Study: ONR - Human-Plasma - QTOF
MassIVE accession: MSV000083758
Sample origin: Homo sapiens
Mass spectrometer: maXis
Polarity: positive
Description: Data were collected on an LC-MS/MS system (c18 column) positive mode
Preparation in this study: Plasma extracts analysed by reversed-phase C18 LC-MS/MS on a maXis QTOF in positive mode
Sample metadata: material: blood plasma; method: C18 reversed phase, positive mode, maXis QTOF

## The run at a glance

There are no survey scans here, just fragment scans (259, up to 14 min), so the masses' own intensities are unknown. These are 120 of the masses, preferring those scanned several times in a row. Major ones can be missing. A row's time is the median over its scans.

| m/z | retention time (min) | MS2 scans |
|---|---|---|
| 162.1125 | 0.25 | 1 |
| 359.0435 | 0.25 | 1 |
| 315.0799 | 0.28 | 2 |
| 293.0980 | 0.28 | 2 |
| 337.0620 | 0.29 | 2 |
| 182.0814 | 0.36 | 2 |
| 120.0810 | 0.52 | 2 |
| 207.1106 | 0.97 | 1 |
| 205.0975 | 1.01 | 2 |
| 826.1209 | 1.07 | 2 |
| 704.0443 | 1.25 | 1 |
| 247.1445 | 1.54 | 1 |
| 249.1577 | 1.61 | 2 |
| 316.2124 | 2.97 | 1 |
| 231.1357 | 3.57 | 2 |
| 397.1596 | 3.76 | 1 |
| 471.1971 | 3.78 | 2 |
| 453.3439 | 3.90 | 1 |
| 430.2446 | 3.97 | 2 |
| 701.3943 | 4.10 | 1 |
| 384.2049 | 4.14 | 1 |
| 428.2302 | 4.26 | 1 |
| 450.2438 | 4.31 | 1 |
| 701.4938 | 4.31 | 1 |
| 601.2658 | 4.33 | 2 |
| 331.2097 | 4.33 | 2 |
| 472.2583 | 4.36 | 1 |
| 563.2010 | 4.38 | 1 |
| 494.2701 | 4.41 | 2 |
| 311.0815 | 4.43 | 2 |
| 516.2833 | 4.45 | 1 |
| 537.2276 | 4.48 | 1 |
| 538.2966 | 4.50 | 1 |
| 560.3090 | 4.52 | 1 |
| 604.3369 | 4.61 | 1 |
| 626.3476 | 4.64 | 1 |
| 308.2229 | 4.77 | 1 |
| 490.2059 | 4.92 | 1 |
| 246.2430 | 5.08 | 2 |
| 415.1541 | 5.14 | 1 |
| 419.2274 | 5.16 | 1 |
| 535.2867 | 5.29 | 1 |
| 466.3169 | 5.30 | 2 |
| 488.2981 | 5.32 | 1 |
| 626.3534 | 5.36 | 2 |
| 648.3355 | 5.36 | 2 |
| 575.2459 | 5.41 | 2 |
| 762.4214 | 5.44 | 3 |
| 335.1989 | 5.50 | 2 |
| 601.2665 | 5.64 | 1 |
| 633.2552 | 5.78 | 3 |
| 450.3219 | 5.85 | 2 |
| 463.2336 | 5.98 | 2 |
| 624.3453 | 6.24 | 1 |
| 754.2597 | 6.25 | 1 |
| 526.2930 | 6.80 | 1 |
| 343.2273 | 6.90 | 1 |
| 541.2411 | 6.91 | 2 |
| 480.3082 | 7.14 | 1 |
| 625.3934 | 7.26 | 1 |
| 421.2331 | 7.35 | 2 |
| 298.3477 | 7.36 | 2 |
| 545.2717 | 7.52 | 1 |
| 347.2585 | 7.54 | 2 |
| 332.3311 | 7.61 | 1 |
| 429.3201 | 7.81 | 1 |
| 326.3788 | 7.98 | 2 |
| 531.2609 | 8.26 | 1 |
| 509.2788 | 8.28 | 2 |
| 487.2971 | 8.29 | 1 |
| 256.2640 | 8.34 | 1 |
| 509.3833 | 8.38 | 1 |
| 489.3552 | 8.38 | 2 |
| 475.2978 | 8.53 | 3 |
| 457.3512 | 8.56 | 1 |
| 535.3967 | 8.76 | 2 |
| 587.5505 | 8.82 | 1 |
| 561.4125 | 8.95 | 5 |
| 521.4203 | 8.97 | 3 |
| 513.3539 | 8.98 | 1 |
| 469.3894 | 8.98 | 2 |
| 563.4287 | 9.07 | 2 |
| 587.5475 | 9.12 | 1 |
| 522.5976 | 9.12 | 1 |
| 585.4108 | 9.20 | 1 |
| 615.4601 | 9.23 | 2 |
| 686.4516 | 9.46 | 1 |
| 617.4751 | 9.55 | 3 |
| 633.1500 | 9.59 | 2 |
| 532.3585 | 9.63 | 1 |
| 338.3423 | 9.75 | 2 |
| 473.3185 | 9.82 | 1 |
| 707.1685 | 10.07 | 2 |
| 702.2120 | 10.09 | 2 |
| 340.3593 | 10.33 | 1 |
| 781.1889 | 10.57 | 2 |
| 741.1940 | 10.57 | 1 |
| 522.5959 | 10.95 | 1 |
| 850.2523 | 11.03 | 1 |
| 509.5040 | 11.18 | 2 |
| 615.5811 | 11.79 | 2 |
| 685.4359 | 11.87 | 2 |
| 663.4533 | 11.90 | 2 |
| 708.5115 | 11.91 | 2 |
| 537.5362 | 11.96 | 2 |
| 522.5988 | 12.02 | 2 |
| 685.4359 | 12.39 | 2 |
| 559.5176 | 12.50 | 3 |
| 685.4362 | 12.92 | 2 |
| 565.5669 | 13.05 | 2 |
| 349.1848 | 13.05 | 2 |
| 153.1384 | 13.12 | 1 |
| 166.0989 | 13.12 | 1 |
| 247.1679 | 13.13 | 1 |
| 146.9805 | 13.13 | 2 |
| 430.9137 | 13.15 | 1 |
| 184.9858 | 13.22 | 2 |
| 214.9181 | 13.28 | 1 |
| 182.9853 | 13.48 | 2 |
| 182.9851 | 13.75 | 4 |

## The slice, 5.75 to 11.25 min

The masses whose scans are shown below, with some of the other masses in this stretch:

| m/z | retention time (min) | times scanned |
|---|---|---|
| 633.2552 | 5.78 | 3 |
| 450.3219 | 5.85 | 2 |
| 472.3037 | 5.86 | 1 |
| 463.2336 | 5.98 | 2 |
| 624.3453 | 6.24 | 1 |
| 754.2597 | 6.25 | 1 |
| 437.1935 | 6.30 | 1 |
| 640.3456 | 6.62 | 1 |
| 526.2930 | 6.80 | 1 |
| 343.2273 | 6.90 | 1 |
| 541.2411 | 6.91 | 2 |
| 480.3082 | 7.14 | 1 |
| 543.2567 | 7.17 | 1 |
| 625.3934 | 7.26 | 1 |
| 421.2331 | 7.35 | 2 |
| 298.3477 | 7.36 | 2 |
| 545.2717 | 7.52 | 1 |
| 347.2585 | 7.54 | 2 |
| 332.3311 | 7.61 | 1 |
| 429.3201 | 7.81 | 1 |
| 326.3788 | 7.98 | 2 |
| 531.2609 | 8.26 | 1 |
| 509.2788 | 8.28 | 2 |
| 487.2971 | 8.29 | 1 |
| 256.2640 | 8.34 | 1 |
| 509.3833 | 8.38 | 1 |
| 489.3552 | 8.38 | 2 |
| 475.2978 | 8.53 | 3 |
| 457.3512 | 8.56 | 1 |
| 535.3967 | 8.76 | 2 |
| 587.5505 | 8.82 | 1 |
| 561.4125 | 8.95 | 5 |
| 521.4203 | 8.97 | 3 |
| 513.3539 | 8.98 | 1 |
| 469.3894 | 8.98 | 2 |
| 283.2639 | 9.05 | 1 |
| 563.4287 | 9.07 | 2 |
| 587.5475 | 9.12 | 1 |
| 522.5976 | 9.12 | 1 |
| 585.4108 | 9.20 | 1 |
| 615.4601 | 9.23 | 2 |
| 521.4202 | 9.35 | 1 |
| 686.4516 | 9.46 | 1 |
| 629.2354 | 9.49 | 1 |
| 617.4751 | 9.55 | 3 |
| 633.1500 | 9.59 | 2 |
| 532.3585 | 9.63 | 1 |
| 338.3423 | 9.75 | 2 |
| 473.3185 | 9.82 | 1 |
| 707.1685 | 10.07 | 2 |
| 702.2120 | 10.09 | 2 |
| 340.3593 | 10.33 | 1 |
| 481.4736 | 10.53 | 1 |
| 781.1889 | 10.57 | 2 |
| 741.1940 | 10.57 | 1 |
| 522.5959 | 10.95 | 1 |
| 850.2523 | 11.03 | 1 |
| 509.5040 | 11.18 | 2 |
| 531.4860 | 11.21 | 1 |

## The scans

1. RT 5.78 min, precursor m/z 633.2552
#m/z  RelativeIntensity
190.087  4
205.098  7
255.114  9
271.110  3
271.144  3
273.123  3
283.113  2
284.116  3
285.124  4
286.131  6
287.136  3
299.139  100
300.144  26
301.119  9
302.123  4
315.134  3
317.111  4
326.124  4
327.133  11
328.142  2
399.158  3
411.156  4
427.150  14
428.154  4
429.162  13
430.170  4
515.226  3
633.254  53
Best ion formula, uncertain: C33H37N4O9+. (p = 0.66).
Peak formulas, by exact mass: 190.087: C11H12NO2+; 205.098: C11H13N2O2+; 255.114: C15H15N2O2+; 299.139: C17H19N2O3+; 301.119: C16H17N2O4+; 326.124: C15H20NO7+; 327.133: C18H19N2O4+; 427.150: C22H23N2O7+; 429.162: C17H25N4O9+; 633.254: C33H37N4O9+ (precursor)

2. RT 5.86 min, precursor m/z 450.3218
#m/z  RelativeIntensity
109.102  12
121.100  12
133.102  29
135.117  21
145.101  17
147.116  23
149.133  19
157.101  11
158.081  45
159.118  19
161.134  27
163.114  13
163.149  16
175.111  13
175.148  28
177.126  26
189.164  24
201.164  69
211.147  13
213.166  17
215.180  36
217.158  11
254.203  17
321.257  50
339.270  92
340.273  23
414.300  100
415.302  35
[M+H]+ of C26H43NO5, probably Glycoursodeoxycholic acid, CC(CCC(=O)NCC(=O)O)C1CCC2C3C(O)CC4CC(O)CCC4(C)C3CCC12C. (p = 0.83).
Peak formulas, by exact mass: 109.102: C8H13+; 133.102: C10H13+; 135.117: C10H15+; 145.101: C11H13+; 147.116: C11H15+; 149.133: C11H17+; 157.101: C12H13+; 158.081: C7H12NO3+ from *C(C)CCC(=O)NCC(=O)O; 159.118: C12H15+; 163.149: C12H19+; 175.148: C13H19+; 189.164: C14H21+; 201.164: C15H21+; 215.180: C16H23+; 254.203: C19H26+•; 321.257: C24H33+; 339.270: C24H35O+; 414.300: C26H40NO3+ (loss of 2 H2O)
Possible structures for C26H43NO5 [M+H]+ (probability): Glycoursodeoxycholic acid, CC(CCC(=O)NCC(=O)O)C1CCC2C3C(O)CC4CC(O)CCC4(C)C3CCC12C (0.83); glycodeoxycholic acid, CC(CCC(=O)NCC(=O)O)C1CCC2C3CCC4CC(O)CCC4(C)C3CC(O)C12C (0.03); other (0.14)

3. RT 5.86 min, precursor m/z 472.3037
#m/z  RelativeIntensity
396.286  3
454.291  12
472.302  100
Appears at about the same time as scan 2, and together they fit one molecule, C26H43NO5, as [M+H]+ there and [M+Na]+ here. That would make the ion C26H43NNaO5+.

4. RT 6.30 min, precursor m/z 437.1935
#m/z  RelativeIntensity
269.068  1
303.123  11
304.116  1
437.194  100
C24H30NaO6+; most likely C24H30O6 as [M+Na]+. No structure assigned. This scan alone may not settle the call. (p = 0.91).
Peak formulas, by exact mass: 303.123: C17H19O5+ (loss of C7H11NaO); 437.194: C24H30NaO6+ (precursor)
Possible structures for C24H30O6 [M+Na]+ (probability): Dimethyldibenzylidene sorbitol, Cc1ccc(C2OC3COC(c4ccc(C)c(C)c4)OC3C(C(O)CO)O2)cc1C (0.21); CCc1ccc(C2OC3COC(c4ccc(CC)cc4)OC3C(C(O)CO)O2)cc1 (0.05); Cc1ccc(C2OC3COC(c4ccc(C)cc4C)OC3C(C(O)CO)O2)c(C)c1 (0.04); Cc1ccc(C2OCC(C3OC(c4ccc(C)c(C)c4)OC3C(O)CO)O2)cc1C (0.04); other (0.66)

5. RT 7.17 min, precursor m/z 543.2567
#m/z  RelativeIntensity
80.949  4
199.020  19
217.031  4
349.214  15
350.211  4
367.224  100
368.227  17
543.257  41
[M+Na]+ of C28H40O9; a weak lead is CC(=O)C1(OC2OC(C(=O)O)C(O)C(O)C2O)CCC2C3CC(C)C4=CC(=O)CCC4(C)C3CCC21C or something close to it. (p = 0.51).
Peak formulas, by exact mass: 349.214: C22H30NaO2+ (loss of C6H10O7); 367.224: C22H32NaO3+ (loss of C6H8O6); 543.257: C28H40NaO9+ (precursor)
Possible structures for C28H40O9 [M+Na]+ (probability): CC(=O)C1(OC2OC(C(=O)O)C(O)C(O)C2O)CCC2C3CC(C)C4=CC(=O)CCC4(C)C3CCC21C (0.41); CC(=O)C1C(OC2OC(C(=O)O)C(O)C(O)C2O)CC2C3CC(C)C4=CC(=O)CCC4(C)C3CCC21C (0.14); other (0.45)

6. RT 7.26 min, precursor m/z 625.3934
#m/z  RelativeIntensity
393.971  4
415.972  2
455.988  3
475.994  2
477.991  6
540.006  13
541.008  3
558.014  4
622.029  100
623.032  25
Best ion formula, uncertain: C34H57O10+. The call may need more than this one scan. Much of the strong signal is not assigned to this ion.

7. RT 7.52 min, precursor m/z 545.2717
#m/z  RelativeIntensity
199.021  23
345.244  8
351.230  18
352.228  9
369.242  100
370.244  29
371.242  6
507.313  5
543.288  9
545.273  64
C28H42NaO9+; most likely C28H42O9 as [M+Na]+. No structure assigned. (p = 0.77).
Peak formulas, by exact mass: 199.021: C6H8NaO6+; 345.244: C22H33O3+; 351.230: C22H32NaO2+ (loss of C6H10O7); 369.242: C22H34NaO3+ (loss of C6H8O6); 545.273: C28H42NaO9+ (precursor)

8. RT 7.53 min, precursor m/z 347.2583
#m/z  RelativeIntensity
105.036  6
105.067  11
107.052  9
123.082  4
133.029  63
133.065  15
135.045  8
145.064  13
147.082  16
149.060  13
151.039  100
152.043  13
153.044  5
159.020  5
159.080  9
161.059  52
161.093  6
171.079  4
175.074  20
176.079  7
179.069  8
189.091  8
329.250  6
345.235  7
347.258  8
Formula candidates: C22H35O3+, score 0.92. If C22H35O3+: fragments: 189.091 C12H13O2+, 161.059 C10H9O2+, 151.039 C8H7O3+, 149.060 C9H9O2+, 135.045 C8H7O2+, 133.065 C9H9O+, 133.029 C8H5O2+. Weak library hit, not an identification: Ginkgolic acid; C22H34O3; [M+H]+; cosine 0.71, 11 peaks.

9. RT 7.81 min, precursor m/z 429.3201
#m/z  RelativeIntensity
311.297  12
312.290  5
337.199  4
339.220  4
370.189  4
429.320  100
Best ion formula, uncertain: C24H45O6+. This scan alone may not settle the call.

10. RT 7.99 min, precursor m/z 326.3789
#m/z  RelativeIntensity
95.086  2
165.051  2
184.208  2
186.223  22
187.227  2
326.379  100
[M]+ of C22H48N; a weak lead is Didecyl-dimethylammonium, CCCCCCCCCC[N+](C)(C)CCCCCCCCCC or something close to it.

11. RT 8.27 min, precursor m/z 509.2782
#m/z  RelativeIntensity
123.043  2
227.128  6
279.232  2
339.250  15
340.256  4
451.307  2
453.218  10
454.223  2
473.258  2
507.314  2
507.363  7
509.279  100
Composition C29H43NaO4P+; not identified further. Another ion of the same compound would help confirm this.

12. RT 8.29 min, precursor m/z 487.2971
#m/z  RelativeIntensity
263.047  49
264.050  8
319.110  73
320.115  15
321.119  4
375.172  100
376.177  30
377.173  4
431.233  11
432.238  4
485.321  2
Tentatively CC(C)(C)c1cc2c(c(C(C)(C)C)c1)OP(=O)(O)Oc1c(cc(C(C)(C)C)cc1C(C)(C)C)C2 (C29H43O4P, [M+H]+). (p = 0.52). Class: Organic phosphoric acids and derivatives.
Peak formulas, by exact mass: 263.047: C13H12O4P+; 319.110: C17H20O4P+ (loss of C12H24); 375.172: C21H28O4P+ (loss of C8H16)
Possible structures for C29H43O4P [M+H]+ (probability): CC(C)(C)c1cc2c(c(C(C)(C)C)c1)OP(=O)(O)Oc1c(cc(C(C)(C)C)cc1C(C)(C)C)C2 (0.52); CC(C)(C)c1ccc2c(C(C)(C)C)c1Cc1c(C(C)(C)C)ccc(c1C(C)(C)C)OP(=O)(O)O2 (0.04); COP1(=O)Oc2c(cc(C(C)(C)C)cc2C(C)(C)C)-c2cc(C(C)(C)C)cc(C(C)(C)C)c2O1 (0.04); CC(C)(C)c1cc2c(c(C(C)(C)C)c1)Cc1c(cc(C(C)(C)C)cc1C(C)(C)C)OP(=O)(O)O2 (0.04); other (0.36)

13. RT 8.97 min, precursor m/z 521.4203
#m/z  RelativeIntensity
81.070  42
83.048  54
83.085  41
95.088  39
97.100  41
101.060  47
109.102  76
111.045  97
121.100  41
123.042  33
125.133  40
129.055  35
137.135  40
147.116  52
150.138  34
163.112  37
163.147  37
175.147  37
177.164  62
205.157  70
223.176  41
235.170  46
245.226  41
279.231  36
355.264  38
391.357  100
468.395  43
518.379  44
Composition C32H57O5+; not identified further.

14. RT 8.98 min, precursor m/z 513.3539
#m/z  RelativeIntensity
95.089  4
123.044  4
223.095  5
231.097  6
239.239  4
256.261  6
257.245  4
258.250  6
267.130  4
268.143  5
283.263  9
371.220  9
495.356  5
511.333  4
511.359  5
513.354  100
Best ion formula, uncertain: C30H50NaO5+. Another ion of the same compound would help confirm this.

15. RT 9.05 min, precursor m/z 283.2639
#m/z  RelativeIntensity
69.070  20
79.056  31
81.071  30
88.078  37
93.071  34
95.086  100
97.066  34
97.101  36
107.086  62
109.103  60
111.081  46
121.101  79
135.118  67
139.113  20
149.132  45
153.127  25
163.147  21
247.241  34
C18H35O2+; most likely C18H34O2 as [M+H]+. No structure assigned. (p = 0.83).
Peak formulas, by exact mass: 69.070: C5H9+; 81.071: C6H9+; 93.071: C7H9+; 95.086: C7H11+ (loss of C11H24O2); 97.066: C6H9O+ (loss of C12H26O); 97.101: C7H13+ (loss of C11H22O2); 107.086: C8H11+; 111.081: C7H11O+ (loss of C11H24O); 121.101: C9H13+; 135.118: C10H15+; 149.132: C11H17+; 153.127: C10H17O+ (loss of C8H18O); 247.241: C18H31+ (loss of 2 H2O)

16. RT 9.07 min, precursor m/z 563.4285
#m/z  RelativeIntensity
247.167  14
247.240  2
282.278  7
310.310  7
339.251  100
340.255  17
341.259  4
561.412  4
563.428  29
Best ion formula, uncertain: C32H60NaO6+. (p = 0.59).
Peak formulas, by exact mass: 247.167: C14H24NaO2+; 339.251: C18H36NaO4+; 563.428: C32H60NaO6+ (precursor)

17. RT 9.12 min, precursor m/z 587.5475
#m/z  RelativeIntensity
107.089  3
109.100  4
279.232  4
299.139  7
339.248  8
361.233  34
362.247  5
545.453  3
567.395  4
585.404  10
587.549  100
Best ion formula, uncertain: C36H72N2NaO2+. Another ion of the same compound would help confirm this.

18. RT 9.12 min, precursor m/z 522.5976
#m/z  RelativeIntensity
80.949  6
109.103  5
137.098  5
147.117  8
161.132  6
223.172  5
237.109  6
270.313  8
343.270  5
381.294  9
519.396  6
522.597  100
Best ion formula, uncertain: C36H76N+.

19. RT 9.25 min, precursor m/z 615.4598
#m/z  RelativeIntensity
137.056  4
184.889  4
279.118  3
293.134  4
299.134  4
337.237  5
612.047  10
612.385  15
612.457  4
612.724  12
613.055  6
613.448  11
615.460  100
Best ion formula, uncertain: C36H64NaO6+. This scan alone may not settle the call.

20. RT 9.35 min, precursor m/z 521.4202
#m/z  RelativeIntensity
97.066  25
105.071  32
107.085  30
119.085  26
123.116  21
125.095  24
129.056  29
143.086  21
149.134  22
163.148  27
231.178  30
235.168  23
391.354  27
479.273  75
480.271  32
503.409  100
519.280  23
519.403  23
Best ion formula, uncertain: C32H57O5+.

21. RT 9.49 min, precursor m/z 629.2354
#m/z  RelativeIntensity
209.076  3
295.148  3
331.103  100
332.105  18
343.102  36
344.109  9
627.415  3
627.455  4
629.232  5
Formula candidates: C31H37N2O12+, score 0.09. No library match.

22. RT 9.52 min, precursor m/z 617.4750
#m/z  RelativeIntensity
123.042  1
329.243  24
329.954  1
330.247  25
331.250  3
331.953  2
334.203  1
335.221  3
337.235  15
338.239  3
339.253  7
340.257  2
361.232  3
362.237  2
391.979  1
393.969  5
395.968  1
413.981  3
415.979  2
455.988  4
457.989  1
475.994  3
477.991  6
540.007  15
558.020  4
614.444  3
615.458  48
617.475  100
Best ion formula, uncertain: C36H66NaO6+. This scan alone may not settle the call.

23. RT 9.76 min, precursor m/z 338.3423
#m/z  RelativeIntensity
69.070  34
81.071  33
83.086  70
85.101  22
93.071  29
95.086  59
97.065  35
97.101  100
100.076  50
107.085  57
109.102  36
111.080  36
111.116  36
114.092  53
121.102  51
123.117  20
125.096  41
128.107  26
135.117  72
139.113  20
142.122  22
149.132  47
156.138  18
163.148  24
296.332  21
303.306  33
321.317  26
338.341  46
C22H44NO+; most likely C22H43NO as [M+H]+. No structure assigned. (p = 0.96).
Peak formulas, by exact mass: 69.070: C5H9+; 83.086: C6H11+; 85.101: C6H13+; 93.071: C7H9+; 95.086: C7H11+; 97.065: C6H9O+; 97.101: C7H13+; 100.076: C5H10NO+; 107.085: C8H11+; 109.102: C8H13+; 111.080: C7H11O+; 114.092: C6H12NO+; 121.102: C9H13+; 123.117: C9H15+; 125.096: C8H13O+; 128.107: C7H14NO+; 135.117: C10H15+; 139.113: C9H15O+ (loss of C13H29N); 149.132: C11H17+; 156.138: C9H18NO+ (loss of C13H26); 163.148: C12H19+; 296.332: C20H42N+ (loss of C2H2O); 303.306: C22H39+ (loss of H2O + NH3); 321.317: C22H41O+ (loss of NH3); 338.341: C22H44NO+ (precursor)

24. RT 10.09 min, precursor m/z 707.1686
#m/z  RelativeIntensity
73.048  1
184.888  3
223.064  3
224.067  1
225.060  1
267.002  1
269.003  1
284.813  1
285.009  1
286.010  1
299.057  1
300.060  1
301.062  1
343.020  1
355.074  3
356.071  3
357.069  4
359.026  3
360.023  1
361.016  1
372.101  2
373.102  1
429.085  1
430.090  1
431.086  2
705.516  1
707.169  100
Likely siloxane background ion. This scan alone may not settle the call. (p = 0.93)

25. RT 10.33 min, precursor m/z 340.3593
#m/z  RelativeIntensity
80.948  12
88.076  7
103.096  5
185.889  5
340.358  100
Best ion formula, uncertain: C22H46NO+. This scan alone may not settle the call.

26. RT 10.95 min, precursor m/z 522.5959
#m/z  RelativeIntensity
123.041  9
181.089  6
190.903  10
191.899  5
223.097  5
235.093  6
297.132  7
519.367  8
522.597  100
Best ion formula, uncertain: C36H76N+. This scan alone may not settle the call.

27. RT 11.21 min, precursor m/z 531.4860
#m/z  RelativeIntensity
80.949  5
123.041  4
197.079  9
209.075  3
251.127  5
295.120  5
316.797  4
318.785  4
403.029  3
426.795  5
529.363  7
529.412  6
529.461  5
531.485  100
Composition C32H64N2NaO2+; not identified further. Another ion of the same compound would help confirm this.

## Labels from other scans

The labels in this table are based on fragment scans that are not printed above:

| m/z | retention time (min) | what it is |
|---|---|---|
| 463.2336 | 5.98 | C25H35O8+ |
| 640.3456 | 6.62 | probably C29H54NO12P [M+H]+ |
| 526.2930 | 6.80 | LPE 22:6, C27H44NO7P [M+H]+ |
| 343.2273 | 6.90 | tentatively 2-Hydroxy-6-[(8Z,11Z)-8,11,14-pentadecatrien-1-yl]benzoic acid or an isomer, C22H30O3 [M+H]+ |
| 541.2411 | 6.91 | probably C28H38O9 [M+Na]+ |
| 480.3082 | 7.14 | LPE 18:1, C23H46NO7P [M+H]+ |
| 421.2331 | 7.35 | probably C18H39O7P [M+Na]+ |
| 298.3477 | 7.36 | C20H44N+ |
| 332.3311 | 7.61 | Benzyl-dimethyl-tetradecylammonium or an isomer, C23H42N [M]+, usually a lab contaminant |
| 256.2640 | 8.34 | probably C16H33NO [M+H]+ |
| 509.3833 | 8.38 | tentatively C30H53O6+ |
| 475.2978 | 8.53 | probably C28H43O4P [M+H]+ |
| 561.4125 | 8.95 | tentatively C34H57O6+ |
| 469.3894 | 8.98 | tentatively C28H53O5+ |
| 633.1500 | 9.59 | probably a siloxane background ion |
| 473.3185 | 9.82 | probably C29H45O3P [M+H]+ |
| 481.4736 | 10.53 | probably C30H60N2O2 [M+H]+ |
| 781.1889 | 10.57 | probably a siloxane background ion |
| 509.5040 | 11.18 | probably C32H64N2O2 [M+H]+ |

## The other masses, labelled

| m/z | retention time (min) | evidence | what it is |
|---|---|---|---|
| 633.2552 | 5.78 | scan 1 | tentatively C33H37N4O9+ |
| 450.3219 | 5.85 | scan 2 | likely Glycoursodeoxycholic acid, C26H43NO5 [M+H]+ |
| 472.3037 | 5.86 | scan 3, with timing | probably [M+Na]+ of the molecule that gives 450.3219 (likely Glycoursodeoxycholic acid) |
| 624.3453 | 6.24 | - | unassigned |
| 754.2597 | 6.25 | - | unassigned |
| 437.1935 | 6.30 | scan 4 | probably C24H30O6 [M+Na]+ |
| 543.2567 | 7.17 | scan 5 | tentatively CC(=O)C1(OC2OC(C(=O)O)C(O)C(O)C2O)CCC2C3CC(C)C4=CC(=O)CCC4(C)C3CCC21C or an isomer, C28H40O9 [M+Na]+ |
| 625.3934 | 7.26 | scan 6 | tentatively C34H57O10+ (the spectrum may be mixed) |
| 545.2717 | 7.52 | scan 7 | probably C28H42O9 [M+Na]+ |
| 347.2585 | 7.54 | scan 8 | unassigned |
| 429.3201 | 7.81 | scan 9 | tentatively C24H45O6+ |
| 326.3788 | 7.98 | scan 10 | tentatively Didecyl-dimethylammonium or an isomer, C22H48N [M]+, usually a lab contaminant |
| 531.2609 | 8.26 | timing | probably [M+2Na-H]+ of the molecule that gives 487.2971 (C29H43O4P), usually a lab contaminant |
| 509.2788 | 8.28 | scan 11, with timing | probably [M+Na]+ of the molecule that gives 487.2971 (C29H43O4P), usually a lab contaminant |
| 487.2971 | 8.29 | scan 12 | tentatively CC(C)(C)c1cc2c(c(C(C)(C)C)c1)OP(=O)(O)Oc1c(cc(C(C)(C)C)cc1C(C)(C)C)C2, C29H43O4P [M+H]+, usually a lab contaminant |
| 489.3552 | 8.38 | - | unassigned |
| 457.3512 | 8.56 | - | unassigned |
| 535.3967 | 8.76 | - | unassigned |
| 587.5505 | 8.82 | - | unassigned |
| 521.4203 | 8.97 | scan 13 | probably C32H57O5+ |
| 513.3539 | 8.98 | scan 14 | tentatively C30H50NaO5+ |
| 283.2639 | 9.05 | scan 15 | probably C18H34O2 [M+H]+ |
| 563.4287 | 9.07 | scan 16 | tentatively C32H60NaO6+ |
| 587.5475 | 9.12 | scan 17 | tentatively C36H72N2NaO2+ |
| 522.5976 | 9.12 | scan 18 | tentatively C36H76N+ |
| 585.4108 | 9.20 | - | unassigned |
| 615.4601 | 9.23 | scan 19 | tentatively C36H64NaO6+ |
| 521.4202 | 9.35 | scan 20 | tentatively C32H57O5+ |
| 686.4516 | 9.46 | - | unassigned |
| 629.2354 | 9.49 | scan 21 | unassigned |
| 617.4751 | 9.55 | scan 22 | tentatively C36H66NaO6+ |
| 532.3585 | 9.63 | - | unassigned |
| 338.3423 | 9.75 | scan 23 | probably C22H43NO [M+H]+ |
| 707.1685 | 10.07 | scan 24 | probably a siloxane background ion |
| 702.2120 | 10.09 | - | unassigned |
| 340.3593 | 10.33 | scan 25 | tentatively C22H46NO+ |
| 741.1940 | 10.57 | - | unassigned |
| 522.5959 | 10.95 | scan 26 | tentatively C36H76N+ |
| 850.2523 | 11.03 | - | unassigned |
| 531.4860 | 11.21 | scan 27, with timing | probably [M+Na]+ of the molecule that gives 509.5040 (C32H64N2O2) |

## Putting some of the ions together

- At 5.85 min, 2 masses probably come from one molecule, likely Glycoursodeoxycholic acid (C26H43NO5): 450.3219 [M+H]+ and 472.3037 [M+Na]+.
- At 8.29 min, 3 masses probably come from one molecule, tentatively CC(C)(C)c1cc2c(c(C(C)(C)C)c1)OP(=O)(O)Oc1c(cc(C(C)(C)C)cc1C(C)(C)C)C2 (C29H43O4P), usually a lab contaminant: 487.2971 [M+H]+, 509.2788 [M+Na]+ and 531.2609 [M+2Na-H]+.
- At 11.18 min, 2 masses probably come from one molecule, C32H64N2O2: 509.5040 [M+H]+ and 531.4860 [M+Na]+.